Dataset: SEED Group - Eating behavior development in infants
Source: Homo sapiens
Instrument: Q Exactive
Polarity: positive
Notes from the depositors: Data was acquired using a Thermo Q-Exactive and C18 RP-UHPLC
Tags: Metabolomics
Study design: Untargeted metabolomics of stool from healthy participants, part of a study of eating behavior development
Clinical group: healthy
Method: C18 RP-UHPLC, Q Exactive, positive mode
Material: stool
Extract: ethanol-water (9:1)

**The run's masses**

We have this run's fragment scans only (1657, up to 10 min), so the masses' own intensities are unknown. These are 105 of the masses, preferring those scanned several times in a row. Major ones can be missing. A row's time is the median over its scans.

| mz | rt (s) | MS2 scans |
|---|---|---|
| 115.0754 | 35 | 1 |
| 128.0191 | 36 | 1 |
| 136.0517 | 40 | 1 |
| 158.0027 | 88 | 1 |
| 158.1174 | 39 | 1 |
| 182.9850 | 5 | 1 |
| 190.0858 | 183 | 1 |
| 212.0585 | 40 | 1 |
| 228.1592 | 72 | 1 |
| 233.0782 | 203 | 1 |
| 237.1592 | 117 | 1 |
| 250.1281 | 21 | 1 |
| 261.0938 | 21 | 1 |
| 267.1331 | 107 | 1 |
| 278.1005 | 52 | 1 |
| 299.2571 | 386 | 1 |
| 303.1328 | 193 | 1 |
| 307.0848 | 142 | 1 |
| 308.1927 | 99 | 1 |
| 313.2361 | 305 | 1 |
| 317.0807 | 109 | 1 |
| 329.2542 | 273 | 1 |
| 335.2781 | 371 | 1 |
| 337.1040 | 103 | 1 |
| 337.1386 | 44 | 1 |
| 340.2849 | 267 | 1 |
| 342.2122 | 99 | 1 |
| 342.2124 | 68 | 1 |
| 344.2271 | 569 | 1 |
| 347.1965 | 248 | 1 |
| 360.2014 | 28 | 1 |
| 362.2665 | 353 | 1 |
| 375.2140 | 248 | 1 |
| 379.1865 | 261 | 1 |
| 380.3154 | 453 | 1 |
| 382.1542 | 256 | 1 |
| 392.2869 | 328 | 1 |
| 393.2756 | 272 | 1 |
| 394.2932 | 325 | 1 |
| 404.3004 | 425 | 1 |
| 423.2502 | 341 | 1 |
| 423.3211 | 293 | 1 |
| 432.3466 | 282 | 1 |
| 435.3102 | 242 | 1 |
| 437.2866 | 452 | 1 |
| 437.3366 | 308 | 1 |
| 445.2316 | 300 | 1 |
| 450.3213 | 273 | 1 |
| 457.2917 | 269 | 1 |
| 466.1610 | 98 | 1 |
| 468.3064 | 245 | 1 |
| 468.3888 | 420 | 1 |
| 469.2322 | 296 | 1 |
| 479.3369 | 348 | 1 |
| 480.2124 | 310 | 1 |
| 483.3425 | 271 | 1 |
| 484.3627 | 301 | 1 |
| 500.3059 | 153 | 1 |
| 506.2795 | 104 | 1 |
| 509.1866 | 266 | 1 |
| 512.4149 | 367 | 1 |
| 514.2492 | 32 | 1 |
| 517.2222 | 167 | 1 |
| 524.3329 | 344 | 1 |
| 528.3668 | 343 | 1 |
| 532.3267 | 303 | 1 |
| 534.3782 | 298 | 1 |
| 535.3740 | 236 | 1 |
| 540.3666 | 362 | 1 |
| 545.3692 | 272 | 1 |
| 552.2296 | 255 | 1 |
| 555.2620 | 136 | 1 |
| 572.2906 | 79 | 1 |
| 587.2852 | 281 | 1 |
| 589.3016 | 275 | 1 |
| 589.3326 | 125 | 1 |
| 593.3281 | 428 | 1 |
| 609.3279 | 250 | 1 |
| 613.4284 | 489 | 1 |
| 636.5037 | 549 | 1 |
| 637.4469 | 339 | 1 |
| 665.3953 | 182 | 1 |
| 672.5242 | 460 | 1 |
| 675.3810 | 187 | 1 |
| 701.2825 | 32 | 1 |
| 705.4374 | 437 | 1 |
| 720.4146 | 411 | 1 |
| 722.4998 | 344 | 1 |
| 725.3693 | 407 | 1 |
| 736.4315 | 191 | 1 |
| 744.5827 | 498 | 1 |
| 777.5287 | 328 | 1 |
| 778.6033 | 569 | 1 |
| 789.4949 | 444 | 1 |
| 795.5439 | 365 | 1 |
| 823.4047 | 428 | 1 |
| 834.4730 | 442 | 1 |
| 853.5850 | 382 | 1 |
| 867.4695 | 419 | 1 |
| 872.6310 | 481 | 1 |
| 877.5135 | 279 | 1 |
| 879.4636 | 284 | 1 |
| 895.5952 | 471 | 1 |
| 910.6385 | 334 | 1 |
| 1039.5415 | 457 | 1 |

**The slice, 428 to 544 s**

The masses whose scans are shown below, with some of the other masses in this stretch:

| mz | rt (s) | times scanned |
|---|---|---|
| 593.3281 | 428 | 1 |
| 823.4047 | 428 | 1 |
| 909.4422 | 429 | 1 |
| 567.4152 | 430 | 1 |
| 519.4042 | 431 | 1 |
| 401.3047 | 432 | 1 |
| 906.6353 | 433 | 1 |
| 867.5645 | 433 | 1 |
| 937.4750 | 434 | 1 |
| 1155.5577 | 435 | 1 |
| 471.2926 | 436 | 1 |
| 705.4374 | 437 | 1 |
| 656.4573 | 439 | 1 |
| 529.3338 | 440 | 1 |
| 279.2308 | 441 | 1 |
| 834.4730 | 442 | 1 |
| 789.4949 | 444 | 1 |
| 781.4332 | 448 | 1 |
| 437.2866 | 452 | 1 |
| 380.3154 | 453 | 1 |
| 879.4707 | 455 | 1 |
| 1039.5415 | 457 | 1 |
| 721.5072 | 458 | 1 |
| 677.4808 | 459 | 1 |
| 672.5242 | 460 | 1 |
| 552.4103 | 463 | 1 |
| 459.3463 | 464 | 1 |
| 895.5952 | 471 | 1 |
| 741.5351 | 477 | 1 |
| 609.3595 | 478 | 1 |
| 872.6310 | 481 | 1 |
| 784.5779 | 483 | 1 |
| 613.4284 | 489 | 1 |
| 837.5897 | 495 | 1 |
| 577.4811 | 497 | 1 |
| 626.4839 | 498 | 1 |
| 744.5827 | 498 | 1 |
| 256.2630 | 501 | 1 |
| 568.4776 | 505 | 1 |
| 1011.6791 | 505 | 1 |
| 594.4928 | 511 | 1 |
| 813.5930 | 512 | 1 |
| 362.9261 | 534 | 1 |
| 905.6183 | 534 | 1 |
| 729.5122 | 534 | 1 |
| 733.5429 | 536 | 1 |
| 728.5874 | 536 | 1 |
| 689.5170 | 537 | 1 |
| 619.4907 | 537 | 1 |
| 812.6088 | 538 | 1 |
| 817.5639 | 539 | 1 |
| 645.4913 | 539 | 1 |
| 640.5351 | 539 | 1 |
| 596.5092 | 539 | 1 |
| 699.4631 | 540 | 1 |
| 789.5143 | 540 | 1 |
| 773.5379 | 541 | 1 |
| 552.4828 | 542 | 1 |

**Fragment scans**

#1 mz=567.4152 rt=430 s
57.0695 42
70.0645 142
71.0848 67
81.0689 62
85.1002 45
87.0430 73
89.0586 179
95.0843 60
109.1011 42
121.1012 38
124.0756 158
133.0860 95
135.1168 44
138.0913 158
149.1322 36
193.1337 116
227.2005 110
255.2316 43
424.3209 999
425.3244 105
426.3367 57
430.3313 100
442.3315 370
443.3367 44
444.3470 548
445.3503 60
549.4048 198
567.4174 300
C35H55N2O4+; most likely C35H54N2O4 as [M+H]+. No structure assigned. Confidence 0.77.
Chance of each structure for C35H54N2O4 [M+H]+: COc1ccccc1N1CCN(C(=O)CCC(C)C2CCC3C4CCC5CC(O)CCC5(C)C4CC(O)C23C)CC1 13%; COc1ccccc1N1CCN(C(=O)CCC(C)C2CCC3C4C(O)CC5CC(O)CCC5(C)C4CCC23C)CC1 (in silico) 8%; COc1ccc(N2CCN(C(=O)CCC(C)C3CCC4C5C(O)CC6CC(O)CCC6(C)C5CCC34C)CC2)cc1 6%; something else 73%
Peak formulas, by exact mass: m/z 567.4174 C35H55N2O4+ precursor; m/z 549.4048 C35H53N2O3+ (loss of H2O); m/z 444.3470 C28H46NO3+ (loss of C7H9NO); m/z 442.3315 C28H44NO3+ (loss of C7H11NO); m/z 430.3313 C27H44NO3+ (loss of C8H11NO); m/z 426.3367 C28H44NO2+ (loss of C7H11NO2); m/z 424.3209 C28H42NO2+ (loss of C7H13NO2); m/z 255.2316 C16H31O2+; m/z 227.2005 C14H27O2+; m/z 193.1337 C11H17N2O+; m/z 138.0913 C8H12NO+; m/z 135.1168 C10H15+; m/z 124.0756 C7H10NO+; m/z 109.1011 C8H13+; m/z 85.1002 C6H13+; m/z 81.0689 C6H9+; m/z 71.0848 C5H11+; m/z 70.0645 C4H8N+; m/z 57.0695 C4H9+

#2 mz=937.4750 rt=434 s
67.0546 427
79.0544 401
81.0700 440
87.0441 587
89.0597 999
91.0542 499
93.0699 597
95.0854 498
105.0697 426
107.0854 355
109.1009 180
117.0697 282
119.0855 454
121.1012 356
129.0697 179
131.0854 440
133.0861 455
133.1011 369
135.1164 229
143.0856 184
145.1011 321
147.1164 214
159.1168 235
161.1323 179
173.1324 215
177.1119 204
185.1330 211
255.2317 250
Low-mass fragments fit 173.1324 C13H17+, 161.1323 C12H17+, 159.1168 C12H15+, 147.1164 C11H15+, 145.1011 C11H13+, 143.0856 C11H11+, 135.1164 C10H15+, 133.1011 C10H13+, 133.0861 C6H13O3+, 131.0854 C10H11+, 129.0697 C10H9+, 119.0855 C9H11+, 117.0697 C9H9+, 109.1009 C8H13+, 107.0854 C8H11+, 105.0697 C8H9+, 95.0854 C7H11+, 93.0699 C7H9+, 91.0542 C7H7+, 89.0597 C4H9O2+, 87.0441 C4H7O2+, 81.0700 C6H9+, 79.0544 C6H7+, 67.0546 C5H7+.

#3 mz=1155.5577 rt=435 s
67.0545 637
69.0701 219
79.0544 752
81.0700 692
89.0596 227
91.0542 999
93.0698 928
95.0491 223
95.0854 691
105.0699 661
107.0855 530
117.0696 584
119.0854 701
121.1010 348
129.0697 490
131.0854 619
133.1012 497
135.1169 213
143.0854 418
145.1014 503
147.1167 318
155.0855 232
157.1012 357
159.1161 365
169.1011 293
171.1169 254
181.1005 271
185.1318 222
Low-mass fragments fit 171.1169 C13H15+, 169.1011 C13H13+, 159.1161 C12H15+, 157.1012 C12H13+, 155.0855 C12H11+, 147.1167 C11H15+, 145.1014 C11H13+, 143.0854 C11H11+, 135.1169 C10H15+, 133.1012 C10H13+, 131.0854 C10H11+, 129.0697 C10H9+, 119.0854 C9H11+, 117.0696 C9H9+, 107.0855 C8H11+, 105.0699 C8H9+, 95.0854 C7H11+, 95.0491 C6H7O+, 93.0698 C7H9+, 91.0542 C7H7+, 89.0596 C4H9O2+, 81.0700 C6H9+, 79.0544 C6H7+, 69.0701 C5H9+, 67.0545 C5H7+.

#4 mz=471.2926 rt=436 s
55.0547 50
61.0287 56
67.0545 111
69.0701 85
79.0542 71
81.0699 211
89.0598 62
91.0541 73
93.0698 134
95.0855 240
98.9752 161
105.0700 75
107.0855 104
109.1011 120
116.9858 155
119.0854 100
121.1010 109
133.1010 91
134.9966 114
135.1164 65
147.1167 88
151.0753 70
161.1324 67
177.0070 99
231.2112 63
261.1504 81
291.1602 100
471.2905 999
Low-mass fragments fit 161.1324 C12H17+, 147.1167 C11H15+, 135.1164 C10H15+, 133.1010 C10H13+, 119.0854 C9H11+, 109.1011 C8H13+, 107.0855 C8H11+, 105.0700 C8H9+, 95.0855 C7H11+, 93.0698 C7H9+, 91.0541 C7H7+, 89.0598 C4H9O2+, 81.0699 C6H9+, 79.0542 C6H7+, 69.0701 C5H9+, 67.0545 C5H7+, 61.0287 C2H5O2+, 55.0547 C4H7+.

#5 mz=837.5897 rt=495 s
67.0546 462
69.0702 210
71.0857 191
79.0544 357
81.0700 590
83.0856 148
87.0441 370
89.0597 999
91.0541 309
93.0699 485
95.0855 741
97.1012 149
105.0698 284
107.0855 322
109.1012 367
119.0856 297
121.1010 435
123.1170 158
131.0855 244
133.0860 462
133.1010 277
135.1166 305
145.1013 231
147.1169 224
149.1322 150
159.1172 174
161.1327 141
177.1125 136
Ion formula probably C42H86NaO14+. This ion alone may not settle the call. Confidence 0.68.
Peak formulas, by exact mass: m/z 177.1125 C8H17O4+; m/z 161.1327 C12H17+; m/z 159.1172 C12H15+; m/z 149.1322 C11H17+; m/z 147.1169 C11H15+; m/z 145.1013 C11H13+; m/z 135.1166 C10H15+; m/z 133.1010 C10H13+; m/z 133.0860 C6H13O3+; m/z 131.0855 C10H11+; m/z 123.1170 C9H15+; m/z 119.0856 C9H11+; m/z 109.1012 C8H13+; m/z 107.0855 C8H11+; m/z 105.0698 C8H9+; m/z 97.1012 C7H13+; m/z 95.0855 C7H11+; m/z 93.0699 C7H9+; m/z 91.0541 C7H7+; m/z 89.0597 C4H9O2+; m/z 87.0441 C4H7O2+; m/z 83.0856 C6H11+; m/z 81.0700 C6H9+; m/z 79.0544 C6H7+; m/z 71.0857 C5H11+; m/z 69.0702 C5H9+; m/z 67.0546 C5H7+

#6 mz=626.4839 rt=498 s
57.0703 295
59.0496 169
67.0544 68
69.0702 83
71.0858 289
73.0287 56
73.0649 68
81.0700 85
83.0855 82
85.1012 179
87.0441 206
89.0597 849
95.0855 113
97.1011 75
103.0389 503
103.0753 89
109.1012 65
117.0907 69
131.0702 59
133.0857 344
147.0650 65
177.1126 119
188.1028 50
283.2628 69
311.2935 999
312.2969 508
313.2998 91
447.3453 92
Ion formula probably C32H68NO10+. This spectrum alone may not be enough to confirm it. Confidence 0.53.
Peak formulas, by exact mass: m/z 311.2935 C20H39O2+; m/z 283.2628 C18H35O2+; m/z 177.1126 C8H17O4+; m/z 147.0650 C6H11O4+; m/z 133.0857 C6H13O3+; m/z 131.0702 C6H11O3+; m/z 117.0907 C6H13O2+; m/z 109.1012 C8H13+; m/z 103.0753 C5H11O2+; m/z 103.0389 C4H7O3+; m/z 97.1011 C7H13+; m/z 95.0855 C7H11+; m/z 89.0597 C4H9O2+; m/z 87.0441 C4H7O2+; m/z 85.1012 C6H13+; m/z 83.0855 C6H11+; m/z 81.0700 C6H9+; m/z 73.0649 C4H9O+; m/z 73.0287 C3H5O2+; m/z 71.0858 C5H11+; m/z 69.0702 C5H9+; m/z 67.0544 C5H7+; m/z 59.0496 C3H7O+; m/z 57.0703 C4H9+

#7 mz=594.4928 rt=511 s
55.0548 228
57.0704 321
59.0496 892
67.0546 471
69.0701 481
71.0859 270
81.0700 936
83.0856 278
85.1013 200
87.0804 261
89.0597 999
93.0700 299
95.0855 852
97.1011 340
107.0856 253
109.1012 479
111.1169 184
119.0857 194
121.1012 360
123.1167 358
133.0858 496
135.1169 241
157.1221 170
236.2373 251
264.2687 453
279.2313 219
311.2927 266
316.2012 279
Ion formula probably C32H68NO8+. This ion alone may not settle the call. Confidence 0.69.
Peak formulas, by exact mass: m/z 311.2927 C20H39O2+; m/z 279.2313 C18H31O2+; m/z 264.2687 C18H34N+; m/z 236.2373 C16H30N+; m/z 157.1221 C9H17O2+; m/z 135.1169 C10H15+; m/z 123.1167 C9H15+; m/z 119.0857 C9H11+; m/z 111.1169 C8H15+; m/z 109.1012 C8H13+; m/z 107.0856 C8H11+; m/z 97.1011 C7H13+; m/z 95.0855 C7H11+; m/z 93.0700 C7H9+; m/z 87.0804 C5H11O+; m/z 85.1013 C6H13+; m/z 83.0856 C6H11+; m/z 81.0700 C6H9+; m/z 71.0859 C5H11+; m/z 69.0701 C5H9+; m/z 67.0546 C5H7+; m/z 59.0496 C3H7O+; m/z 57.0704 C4H9+; m/z 55.0548 C4H7+

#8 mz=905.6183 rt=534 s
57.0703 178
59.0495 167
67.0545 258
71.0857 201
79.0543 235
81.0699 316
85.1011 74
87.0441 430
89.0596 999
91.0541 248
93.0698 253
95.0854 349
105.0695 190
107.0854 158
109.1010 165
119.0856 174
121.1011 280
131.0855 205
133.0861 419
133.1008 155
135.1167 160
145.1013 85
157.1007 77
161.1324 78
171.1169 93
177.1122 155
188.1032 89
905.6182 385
C46H90NaO15+; most likely C46H90O15 as [M+Na]+. No structure assigned. This ion alone may not settle the call. Confidence 0.90.
Peak formulas, by exact mass: m/z 905.6182 C46H90NaO15+ precursor; m/z 177.1122 C8H17O4+; m/z 171.1169 C13H15+; m/z 161.1324 C12H17+; m/z 157.1007 C12H13+; m/z 145.1013 C11H13+; m/z 135.1167 C10H15+; m/z 133.1008 C10H13+; m/z 133.0861 C6H13O3+; m/z 131.0855 C10H11+; m/z 119.0856 C9H11+; m/z 109.1010 C8H13+; m/z 107.0854 C8H11+; m/z 105.0695 C8H9+; m/z 95.0854 C7H11+; m/z 93.0698 C7H9+; m/z 91.0541 C7H7+; m/z 89.0596 C4H9O2+; m/z 87.0441 C4H7O2+; m/z 85.1011 C6H13+; m/z 81.0699 C6H9+; m/z 79.0543 C6H7+; m/z 71.0857 C5H11+; m/z 67.0545 C5H7+; m/z 59.0495 C3H7O+; m/z 57.0703 C4H9+

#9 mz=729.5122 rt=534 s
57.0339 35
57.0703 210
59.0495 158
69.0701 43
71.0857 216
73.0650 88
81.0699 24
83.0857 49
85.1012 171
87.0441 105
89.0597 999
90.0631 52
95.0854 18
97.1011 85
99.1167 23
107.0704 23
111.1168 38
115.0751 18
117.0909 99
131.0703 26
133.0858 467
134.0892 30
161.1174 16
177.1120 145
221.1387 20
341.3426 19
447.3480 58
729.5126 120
Ion formula probably C38H74NaO11+. This ion alone may not settle the call. Confidence 0.53.
Peak formulas, by exact mass: m/z 729.5126 C38H74NaO11+ precursor; m/z 117.0909 C6H13O2+; m/z 97.1011 C7H13+; m/z 87.0441 C4H7O2+; m/z 85.1012 C6H13+; m/z 83.0857 C6H11+; m/z 73.0650 C4H9O+; m/z 71.0857 C5H11+; m/z 69.0701 C5H9+; m/z 59.0495 C3H7O+; m/z 57.0703 C4H9+

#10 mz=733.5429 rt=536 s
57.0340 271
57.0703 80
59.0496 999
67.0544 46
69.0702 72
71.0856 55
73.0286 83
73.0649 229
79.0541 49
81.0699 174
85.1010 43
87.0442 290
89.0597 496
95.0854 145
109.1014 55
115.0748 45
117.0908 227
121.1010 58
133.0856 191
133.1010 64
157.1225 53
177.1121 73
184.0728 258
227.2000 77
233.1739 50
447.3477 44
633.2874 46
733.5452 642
C38H78NaO11+; most likely C38H78O11 as [M+Na]+. No structure assigned. This ion alone may not settle the call. Confidence 0.75.
Peak formulas, by exact mass: m/z 733.5452 C38H78NaO11+ precursor; m/z 233.1739 C12H25O4+; m/z 227.2000 C14H27O2+; m/z 157.1225 C9H17O2+; m/z 133.1010 C10H13+; m/z 117.0908 C6H13O2+; m/z 115.0748 C6H11O2+; m/z 109.1014 C8H13+; m/z 95.0854 C7H11+; m/z 87.0442 C4H7O2+; m/z 85.1010 C6H13+; m/z 81.0699 C6H9+; m/z 79.0541 C6H7+; m/z 73.0649 C4H9O+; m/z 73.0286 C3H5O2+; m/z 71.0856 C5H11+; m/z 69.0702 C5H9+; m/z 67.0544 C5H7+; m/z 59.0496 C3H7O+; m/z 57.0703 C4H9+; m/z 57.0340 C3H5O+

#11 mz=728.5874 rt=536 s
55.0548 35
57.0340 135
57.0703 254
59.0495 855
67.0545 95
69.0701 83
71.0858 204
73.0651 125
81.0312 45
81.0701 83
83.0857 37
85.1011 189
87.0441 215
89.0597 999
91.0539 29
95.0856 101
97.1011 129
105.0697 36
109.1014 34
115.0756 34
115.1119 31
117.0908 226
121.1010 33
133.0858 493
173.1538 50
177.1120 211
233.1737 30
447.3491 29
Appears at about the same time as scan 10, and together they fit one molecule, C38H78O11, as [M+Na]+ there and [M+NH4]+ here. So this ion is probably C38H82NO11+.
Chance of each structure for C38H78O11 [M+NH4]+: CCCCCCCCCCCCCCCCCCOCCOCCOCCOCCOCCOCCOCCOCCOCCOCCO 11%; CCCCCCCCCCCCCCOCC(C)OCC(C)OCC(C)OCC(C)OCCOCCOCCOCCOCCOCCO 10%; CCCCCCCCCCCCCCCOCC(C)OCC(C)OCC(C)OCCOCCOCCOCCOCCOCCOCCO 5%; CCCCCCCCCCCCOCC(C)OCC(C)OCC(C)OCC(C)OCC(C)OCC(C)OCCOCCOCCOCCO 5%; CCCCCCCCCCCCCCCCOCC(C)OCC(C)OCCOCCOCCOCCOCCOCCOCCOCCO (in silico) 4%; something else 65%
Peak formulas, by exact mass: m/z 173.1538 C10H21O2+; m/z 117.0908 C6H13O2+; m/z 97.1011 C7H13+; m/z 95.0856 C7H11+; m/z 87.0441 C4H7O2+; m/z 85.1011 C6H13+; m/z 81.0701 C6H9+; m/z 73.0651 C4H9O+; m/z 71.0858 C5H11+; m/z 69.0701 C5H9+; m/z 67.0545 C5H7+; m/z 59.0495 C3H7O+; m/z 57.0703 C4H9+; m/z 57.0340 C3H5O+

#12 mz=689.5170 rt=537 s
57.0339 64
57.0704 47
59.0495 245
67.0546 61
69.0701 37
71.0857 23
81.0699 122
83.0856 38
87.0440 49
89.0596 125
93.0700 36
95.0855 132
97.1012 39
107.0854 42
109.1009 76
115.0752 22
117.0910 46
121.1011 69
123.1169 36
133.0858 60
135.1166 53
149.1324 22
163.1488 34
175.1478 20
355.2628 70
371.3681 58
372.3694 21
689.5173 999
[M+Na]+ of C36H74O10; a weak lead is CCCCCCCCCCCCOCC(C)OCC(C)OCC(C)OCC(C)OCC(C)OCC(C)OCCOCCOCCO or something close to it. Confidence 0.51. Likely class: Organooxygen compounds. This ion alone may not settle the call.
Peak formulas, by exact mass: m/z 689.5173 C36H74NaO10+ precursor; m/z 371.3681 C27H47+; m/z 355.2628 C24H35O2+; m/z 175.1478 C13H19+; m/z 163.1488 C12H19+; m/z 149.1324 C11H17+; m/z 135.1166 C10H15+; m/z 123.1169 C9H15+; m/z 117.0910 C6H13O2+; m/z 115.0752 C6H11O2+; m/z 109.1009 C8H13+; m/z 107.0854 C8H11+; m/z 97.1012 C7H13+; m/z 95.0855 C7H11+; m/z 93.0700 C7H9+; m/z 87.0440 C4H7O2+; m/z 83.0856 C6H11+; m/z 81.0699 C6H9+; m/z 71.0857 C5H11+; m/z 69.0701 C5H9+; m/z 67.0546 C5H7+; m/z 59.0495 C3H7O+; m/z 57.0704 C4H9+; m/z 57.0339 C3H5O+

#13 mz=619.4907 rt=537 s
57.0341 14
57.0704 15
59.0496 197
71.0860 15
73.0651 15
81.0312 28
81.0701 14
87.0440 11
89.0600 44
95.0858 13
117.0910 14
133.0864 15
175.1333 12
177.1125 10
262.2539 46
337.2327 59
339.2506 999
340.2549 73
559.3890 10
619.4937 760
Ion formula probably C36H68NaO6+. Confidence 0.61.
Peak formulas, by exact mass: m/z 619.4937 C36H68NaO6+ precursor; m/z 339.2506 C18H36NaO4+; m/z 59.0496 C3H7O+

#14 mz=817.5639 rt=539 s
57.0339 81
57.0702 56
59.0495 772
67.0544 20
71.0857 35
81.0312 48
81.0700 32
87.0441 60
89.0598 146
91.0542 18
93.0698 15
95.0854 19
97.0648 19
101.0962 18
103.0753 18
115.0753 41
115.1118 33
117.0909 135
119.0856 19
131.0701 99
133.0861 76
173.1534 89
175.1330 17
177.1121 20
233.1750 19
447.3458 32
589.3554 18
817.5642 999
[M+Na]+ of C42H82O13; a weak lead is CCCCCCCCCCCC(=O)OCCOCCOCCOCCOCCOCCOCCOCCOCCOCCOC(=O)CCCCCCCCC or something close to it. This scan alone may not settle the call. Confidence 0.59.
Peak formulas, by exact mass: m/z 817.5642 C42H82NaO13+ precursor; m/z 173.1534 C10H21O2+; m/z 133.0861 C6H13O3+; m/z 131.0701 C6H11O3+; m/z 117.0909 C6H13O2+; m/z 115.1118 C7H15O+; m/z 115.0753 C6H11O2+; m/z 89.0598 C4H9O2+; m/z 87.0441 C4H7O2+; m/z 81.0700 C6H9+; m/z 81.0312 C3H6NaO+; m/z 71.0857 C5H11+; m/z 59.0495 C3H7O+; m/z 57.0702 C4H9+; m/z 57.0339 C3H5O+

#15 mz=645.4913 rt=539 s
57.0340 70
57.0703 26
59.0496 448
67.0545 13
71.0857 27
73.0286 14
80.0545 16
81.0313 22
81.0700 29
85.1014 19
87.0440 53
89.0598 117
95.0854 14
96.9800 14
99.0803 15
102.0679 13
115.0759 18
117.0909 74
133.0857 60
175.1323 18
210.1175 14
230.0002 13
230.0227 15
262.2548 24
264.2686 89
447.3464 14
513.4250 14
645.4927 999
C34H70NaO9+; most likely C34H70O9 as [M+Na]+. No structure assigned. Confidence 0.89. Likely class: Organooxygen compounds. This ion alone may not settle the call.
Peak formulas, by exact mass: m/z 645.4927 C34H70NaO9+ precursor; m/z 175.1323 C9H19O3+; m/z 117.0909 C6H13O2+; m/z 87.0440 C4H7O2+; m/z 85.1014 C6H13+; m/z 81.0700 C6H9+; m/z 81.0313 C3H6NaO+; m/z 71.0857 C5H11+; m/z 59.0496 C3H7O+; m/z 57.0703 C4H9+; m/z 57.0340 C3H5O+

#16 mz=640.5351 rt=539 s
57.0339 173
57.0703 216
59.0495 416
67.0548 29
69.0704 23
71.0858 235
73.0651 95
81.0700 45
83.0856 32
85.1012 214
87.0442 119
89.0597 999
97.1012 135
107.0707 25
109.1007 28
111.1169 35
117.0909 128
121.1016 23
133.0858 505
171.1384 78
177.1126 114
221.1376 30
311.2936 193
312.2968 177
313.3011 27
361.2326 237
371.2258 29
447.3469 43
Comes out with scan 15, and the two masses fit one molecule, C34H70O9, as [M+Na]+ there and [M+NH4]+ here. [M+NH4]+ of C34H70O9; a weak lead is CCCCCCCCCCCCCCCCCCOCCOCCOCCOCCOCCOCCOCCOCCO or something close to it. Confidence 0.58. Likely class: Organooxygen compounds.
Peak formulas, by exact mass: m/z 311.2936 C20H39O2+; m/z 171.1384 C10H19O2+; m/z 117.0909 C6H13O2+; m/z 97.1012 C7H13+; m/z 87.0442 C4H7O2+; m/z 85.1012 C6H13+; m/z 81.0700 C6H9+; m/z 73.0651 C4H9O+; m/z 71.0858 C5H11+; m/z 59.0495 C3H7O+; m/z 57.0703 C4H9+; m/z 57.0339 C3H5O+

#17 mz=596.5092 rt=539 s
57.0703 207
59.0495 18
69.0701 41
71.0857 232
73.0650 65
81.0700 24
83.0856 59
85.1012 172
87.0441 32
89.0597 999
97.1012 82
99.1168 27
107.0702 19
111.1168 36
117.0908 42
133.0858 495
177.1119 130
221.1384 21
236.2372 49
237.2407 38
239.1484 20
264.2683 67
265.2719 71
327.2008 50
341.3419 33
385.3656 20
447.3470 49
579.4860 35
[M+NH4]+ of C32H66O8; a weak lead is CCCCCCCCCCCCCCCCCCOCCOCCOCCOCCOCCOCCOCCO or something close to it. Confidence 0.51. Likely class: Organooxygen compounds.
Peak formulas, by exact mass: m/z 327.2008 C14H31O8+; m/z 264.2683 C18H34N+; m/z 236.2372 C16H30N+; m/z 117.0908 C6H13O2+; m/z 97.1012 C7H13+; m/z 85.1012 C6H13+; m/z 83.0856 C6H11+; m/z 73.0650 C4H9O+; m/z 71.0857 C5H11+; m/z 69.0701 C5H9+; m/z 57.0703 C4H9+

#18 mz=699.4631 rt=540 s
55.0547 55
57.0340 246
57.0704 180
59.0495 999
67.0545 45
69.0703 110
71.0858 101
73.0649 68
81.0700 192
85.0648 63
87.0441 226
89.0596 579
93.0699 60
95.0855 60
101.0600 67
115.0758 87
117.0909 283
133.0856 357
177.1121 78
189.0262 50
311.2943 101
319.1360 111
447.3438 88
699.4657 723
Low-mass fragments fit 117.0909 C6H13O2+, 115.0758 C6H11O2+, 101.0600 C5H9O2+, 95.0855 C7H11+, 93.0699 C7H9+, 89.0596 C4H9O2+, 87.0441 C4H7O2+, 85.0648 C5H9O+, 81.0700 C6H9+, 73.0649 C4H9O+, 71.0858 C5H11+, 69.0703 C5H9+, 59.0495 C3H7O+, 57.0704 C4H9+, 57.0340 C3H5O+, 55.0547 C4H7+. Ranked ion formulas (unconfirmed): C33H67N2O13+, score 0.10.

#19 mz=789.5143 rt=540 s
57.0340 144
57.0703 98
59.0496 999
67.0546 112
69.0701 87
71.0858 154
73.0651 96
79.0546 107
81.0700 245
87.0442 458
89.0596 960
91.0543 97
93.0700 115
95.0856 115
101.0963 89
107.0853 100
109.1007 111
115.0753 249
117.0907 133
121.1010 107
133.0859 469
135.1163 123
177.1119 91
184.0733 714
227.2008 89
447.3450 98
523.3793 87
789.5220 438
Low-mass fragments fit 135.1163 C10H15+, 133.0859 C6H13O3+, 115.0753 C6H11O2+, 109.1007 C8H13+, 107.0853 C8H11+, 101.0963 C6H13O+, 95.0856 C7H11+, 93.0700 C7H9+, 91.0543 C7H7+, 89.0596 C4H9O2+, 87.0442 C4H7O2+, 81.0700 C6H9+, 79.0546 C6H7+, 73.0651 C4H9O+, 71.0858 C5H11+, 69.0701 C5H9+, 67.0546 C5H7+, 59.0496 C3H7O+, 57.0703 C4H9+, 57.0340 C3H5O+.

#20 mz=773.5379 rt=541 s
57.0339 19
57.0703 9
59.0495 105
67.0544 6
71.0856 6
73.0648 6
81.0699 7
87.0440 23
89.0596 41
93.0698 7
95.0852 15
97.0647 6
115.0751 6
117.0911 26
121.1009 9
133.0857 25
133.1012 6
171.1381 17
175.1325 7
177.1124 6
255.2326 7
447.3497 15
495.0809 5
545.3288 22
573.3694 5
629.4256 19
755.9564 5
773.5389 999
[M+Na]+ of C40H78O12; a weak lead is CCCCCCCCCCCC(=O)OCCOCCOCCOCCOCCOCCOCCOCCOCCOC(=O)CCCCCCCCC or something close to it. This ion alone may not settle the call. Confidence 0.50.
Peak formulas, by exact mass: m/z 773.5389 C40H78NaO12+ precursor; m/z 629.4256 C32H62NaO10+ (loss of C8H16O2); m/z 545.3288 C26H50NaO10+; m/z 255.2326 C16H31O2+; m/z 177.1124 C8H17O4+; m/z 175.1325 C9H19O3+; m/z 171.1381 C10H19O2+; m/z 133.1012 C10H13+; m/z 133.0857 C6H13O3+; m/z 117.0911 C6H13O2+; m/z 115.0751 C6H11O2+; m/z 97.0647 C6H9O+; m/z 95.0852 C7H11+; m/z 93.0698 C7H9+; m/z 89.0596 C4H9O2+; m/z 87.0440 C4H7O2+; m/z 81.0699 C6H9+; m/z 73.0648 C4H9O+; m/z 71.0856 C5H11+; m/z 67.0544 C5H7+; m/z 59.0495 C3H7O+; m/z 57.0703 C4H9+; m/z 57.0339 C3H5O+

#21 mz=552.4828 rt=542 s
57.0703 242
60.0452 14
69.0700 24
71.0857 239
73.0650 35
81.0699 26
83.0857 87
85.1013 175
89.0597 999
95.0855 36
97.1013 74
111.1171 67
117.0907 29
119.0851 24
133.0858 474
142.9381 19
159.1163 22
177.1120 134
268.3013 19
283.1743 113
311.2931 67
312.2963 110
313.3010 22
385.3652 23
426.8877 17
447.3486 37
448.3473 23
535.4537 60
[M+NH4]+ of C30H62O7; a weak lead is CCCCCCCCCCCCCCCCCCOCCOCCOCCOCCOCCOCCO or something close to it. Confidence 0.66. Likely class: Organooxygen compounds.
Peak formulas, by exact mass: m/z 535.4537 C30H63O7+ (loss of NH3); m/z 283.1743 C12H27O7+; m/z 111.1171 C8H15+; m/z 97.1013 C7H13+; m/z 85.1013 C6H13+; m/z 83.0857 C6H11+; m/z 71.0857 C5H11+; m/z 57.0703 C4H9+

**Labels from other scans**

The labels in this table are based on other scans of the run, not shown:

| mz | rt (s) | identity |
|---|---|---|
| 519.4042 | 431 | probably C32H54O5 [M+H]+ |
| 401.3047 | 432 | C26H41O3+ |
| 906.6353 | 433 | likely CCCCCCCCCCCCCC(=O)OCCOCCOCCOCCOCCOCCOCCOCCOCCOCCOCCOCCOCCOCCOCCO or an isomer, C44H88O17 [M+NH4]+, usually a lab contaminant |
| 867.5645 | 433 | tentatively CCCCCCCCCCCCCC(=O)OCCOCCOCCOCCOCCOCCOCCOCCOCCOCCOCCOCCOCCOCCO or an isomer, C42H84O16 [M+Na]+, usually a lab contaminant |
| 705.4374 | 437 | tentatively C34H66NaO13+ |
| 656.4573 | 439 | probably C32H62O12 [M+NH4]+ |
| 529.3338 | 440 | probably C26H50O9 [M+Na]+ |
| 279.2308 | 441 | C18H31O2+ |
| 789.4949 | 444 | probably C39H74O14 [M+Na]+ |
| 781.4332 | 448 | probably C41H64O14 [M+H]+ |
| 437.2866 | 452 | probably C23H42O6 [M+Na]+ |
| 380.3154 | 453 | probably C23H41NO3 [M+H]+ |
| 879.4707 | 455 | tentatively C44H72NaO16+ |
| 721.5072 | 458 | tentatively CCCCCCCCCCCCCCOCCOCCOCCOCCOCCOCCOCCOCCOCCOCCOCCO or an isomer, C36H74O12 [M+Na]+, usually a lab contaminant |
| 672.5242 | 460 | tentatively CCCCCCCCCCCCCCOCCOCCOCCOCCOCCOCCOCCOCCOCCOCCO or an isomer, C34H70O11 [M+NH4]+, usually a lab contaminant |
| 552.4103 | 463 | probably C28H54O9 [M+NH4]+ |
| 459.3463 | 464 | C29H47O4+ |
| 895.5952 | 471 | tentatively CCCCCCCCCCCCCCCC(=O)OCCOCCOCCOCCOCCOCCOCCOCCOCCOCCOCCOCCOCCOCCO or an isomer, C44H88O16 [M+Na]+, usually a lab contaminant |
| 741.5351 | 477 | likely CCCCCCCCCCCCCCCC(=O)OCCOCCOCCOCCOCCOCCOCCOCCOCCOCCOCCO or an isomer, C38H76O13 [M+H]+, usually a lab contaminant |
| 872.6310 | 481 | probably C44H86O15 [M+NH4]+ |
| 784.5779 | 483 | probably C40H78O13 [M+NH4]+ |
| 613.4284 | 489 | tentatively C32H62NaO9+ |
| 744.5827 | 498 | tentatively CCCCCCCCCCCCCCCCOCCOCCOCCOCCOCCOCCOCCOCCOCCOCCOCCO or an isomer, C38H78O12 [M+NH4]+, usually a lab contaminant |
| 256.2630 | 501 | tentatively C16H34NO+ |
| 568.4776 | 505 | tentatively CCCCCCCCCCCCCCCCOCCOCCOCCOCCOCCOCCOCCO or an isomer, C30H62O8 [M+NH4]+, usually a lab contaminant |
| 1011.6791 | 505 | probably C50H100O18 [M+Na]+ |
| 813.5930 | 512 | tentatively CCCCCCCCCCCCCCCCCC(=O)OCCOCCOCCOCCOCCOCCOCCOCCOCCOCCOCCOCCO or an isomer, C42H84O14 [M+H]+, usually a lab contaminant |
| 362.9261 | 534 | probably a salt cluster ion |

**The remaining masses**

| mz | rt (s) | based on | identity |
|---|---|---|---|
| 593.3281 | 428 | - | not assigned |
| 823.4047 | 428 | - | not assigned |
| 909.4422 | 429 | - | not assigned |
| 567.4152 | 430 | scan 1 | probably C35H54N2O4 [M+H]+ |
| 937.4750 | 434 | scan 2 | not assigned |
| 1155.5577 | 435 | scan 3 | not assigned |
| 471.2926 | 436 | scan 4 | not assigned |
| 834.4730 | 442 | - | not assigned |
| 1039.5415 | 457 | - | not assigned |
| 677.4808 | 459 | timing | probably [M+Na]+ of the molecule that gives 672.5242 (C34H70O11), usually a lab contaminant |
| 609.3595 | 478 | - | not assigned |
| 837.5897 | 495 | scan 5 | tentatively C42H86NaO14+ |
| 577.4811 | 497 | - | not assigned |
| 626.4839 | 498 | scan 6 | tentatively C32H68NO10+ |
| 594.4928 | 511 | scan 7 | tentatively C32H68NO8+ |
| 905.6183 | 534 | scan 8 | probably C46H90O15 [M+Na]+ |
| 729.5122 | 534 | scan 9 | tentatively C38H74NaO11+ |
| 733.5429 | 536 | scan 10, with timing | probably [M+Na]+ of the molecule that gives 728.5874 (C38H78O11) |
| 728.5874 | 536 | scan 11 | probably C38H78O11 [M+NH4]+ |
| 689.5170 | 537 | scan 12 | tentatively CCCCCCCCCCCCOCC(C)OCC(C)OCC(C)OCC(C)OCC(C)OCC(C)OCCOCCOCCO or an isomer, C36H74O10 [M+Na]+, usually a lab contaminant |
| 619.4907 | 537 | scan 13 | tentatively C36H68NaO6+ |
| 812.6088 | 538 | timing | probably [M+NH4]+ of the molecule that gives 817.5639 (C42H82O13), usually a lab contaminant |
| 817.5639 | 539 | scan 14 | tentatively CCCCCCCCCCCC(=O)OCCOCCOCCOCCOCCOCCOCCOCCOCCOCCOC(=O)CCCCCCCCC or an isomer, C42H82O13 [M+Na]+, usually a lab contaminant |
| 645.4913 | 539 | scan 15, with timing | probably [M+Na]+ of the molecule that gives 640.5351 (tentatively CCCCCCCCCCCCCCCCCCOCCOCCOCCOCCOCCOCCOCCOCCO or an isomer), usually a lab contaminant |
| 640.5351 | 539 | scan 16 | tentatively CCCCCCCCCCCCCCCCCCOCCOCCOCCOCCOCCOCCOCCOCCO or an isomer, C34H70O9 [M+NH4]+, usually a lab contaminant |
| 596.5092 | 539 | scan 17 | tentatively CCCCCCCCCCCCCCCCCCOCCOCCOCCOCCOCCOCCOCCO or an isomer, C32H66O8 [M+NH4]+, usually a lab contaminant |
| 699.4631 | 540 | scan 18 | not assigned |
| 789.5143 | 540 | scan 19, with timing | probably [M+K]+ of the molecule that gives 773.5379 (C40H78O12), usually a lab contaminant |
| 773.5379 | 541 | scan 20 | tentatively CCCCCCCCCCCC(=O)OCCOCCOCCOCCOCCOCCOCCOCCOCCOC(=O)CCCCCCCCC or an isomer, C40H78O12 [M+Na]+, usually a lab contaminant |
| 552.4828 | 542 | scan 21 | tentatively CCCCCCCCCCCCCCCCCCOCCOCCOCCOCCOCCOCCO or an isomer, C30H62O7 [M+NH4]+, usually a lab contaminant |

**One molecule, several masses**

- At 460 s, 2 masses probably come from one molecule, tentatively CCCCCCCCCCCCCCOCCOCCOCCOCCOCCOCCOCCOCCOCCOCCO or an isomer (C34H70O11), usually a lab contaminant: 672.5242 [M+NH4]+ and 677.4808 [M+Na]+.
- At 536 s, 2 masses probably come from one molecule, C38H78O11: 728.5874 [M+NH4]+ and 733.5429 [M+Na]+.
- At 539 s, 2 masses probably come from one molecule, tentatively CCCCCCCCCCCC(=O)OCCOCCOCCOCCOCCOCCOCCOCCOCCOCCOC(=O)CCCCCCCCC or an isomer (C42H82O13), usually a lab contaminant: 817.5639 [M+Na]+ and 812.6088 [M+NH4]+.
- At 539 s, 2 masses probably come from one molecule, tentatively CCCCCCCCCCCCCCCCCCOCCOCCOCCOCCOCCOCCOCCOCCO or an isomer (C34H70O9), usually a lab contaminant: 640.5351 [M+NH4]+ and 645.4913 [M+Na]+.
- At 541 s, 2 masses probably come from one molecule, tentatively CCCCCCCCCCCC(=O)OCCOCCOCCOCCOCCOCCOCCOCCOCCOC(=O)CCCCCCCCC or an isomer (C40H78O12), usually a lab contaminant: 773.5379 [M+Na]+ and 789.5143 [M+K]+.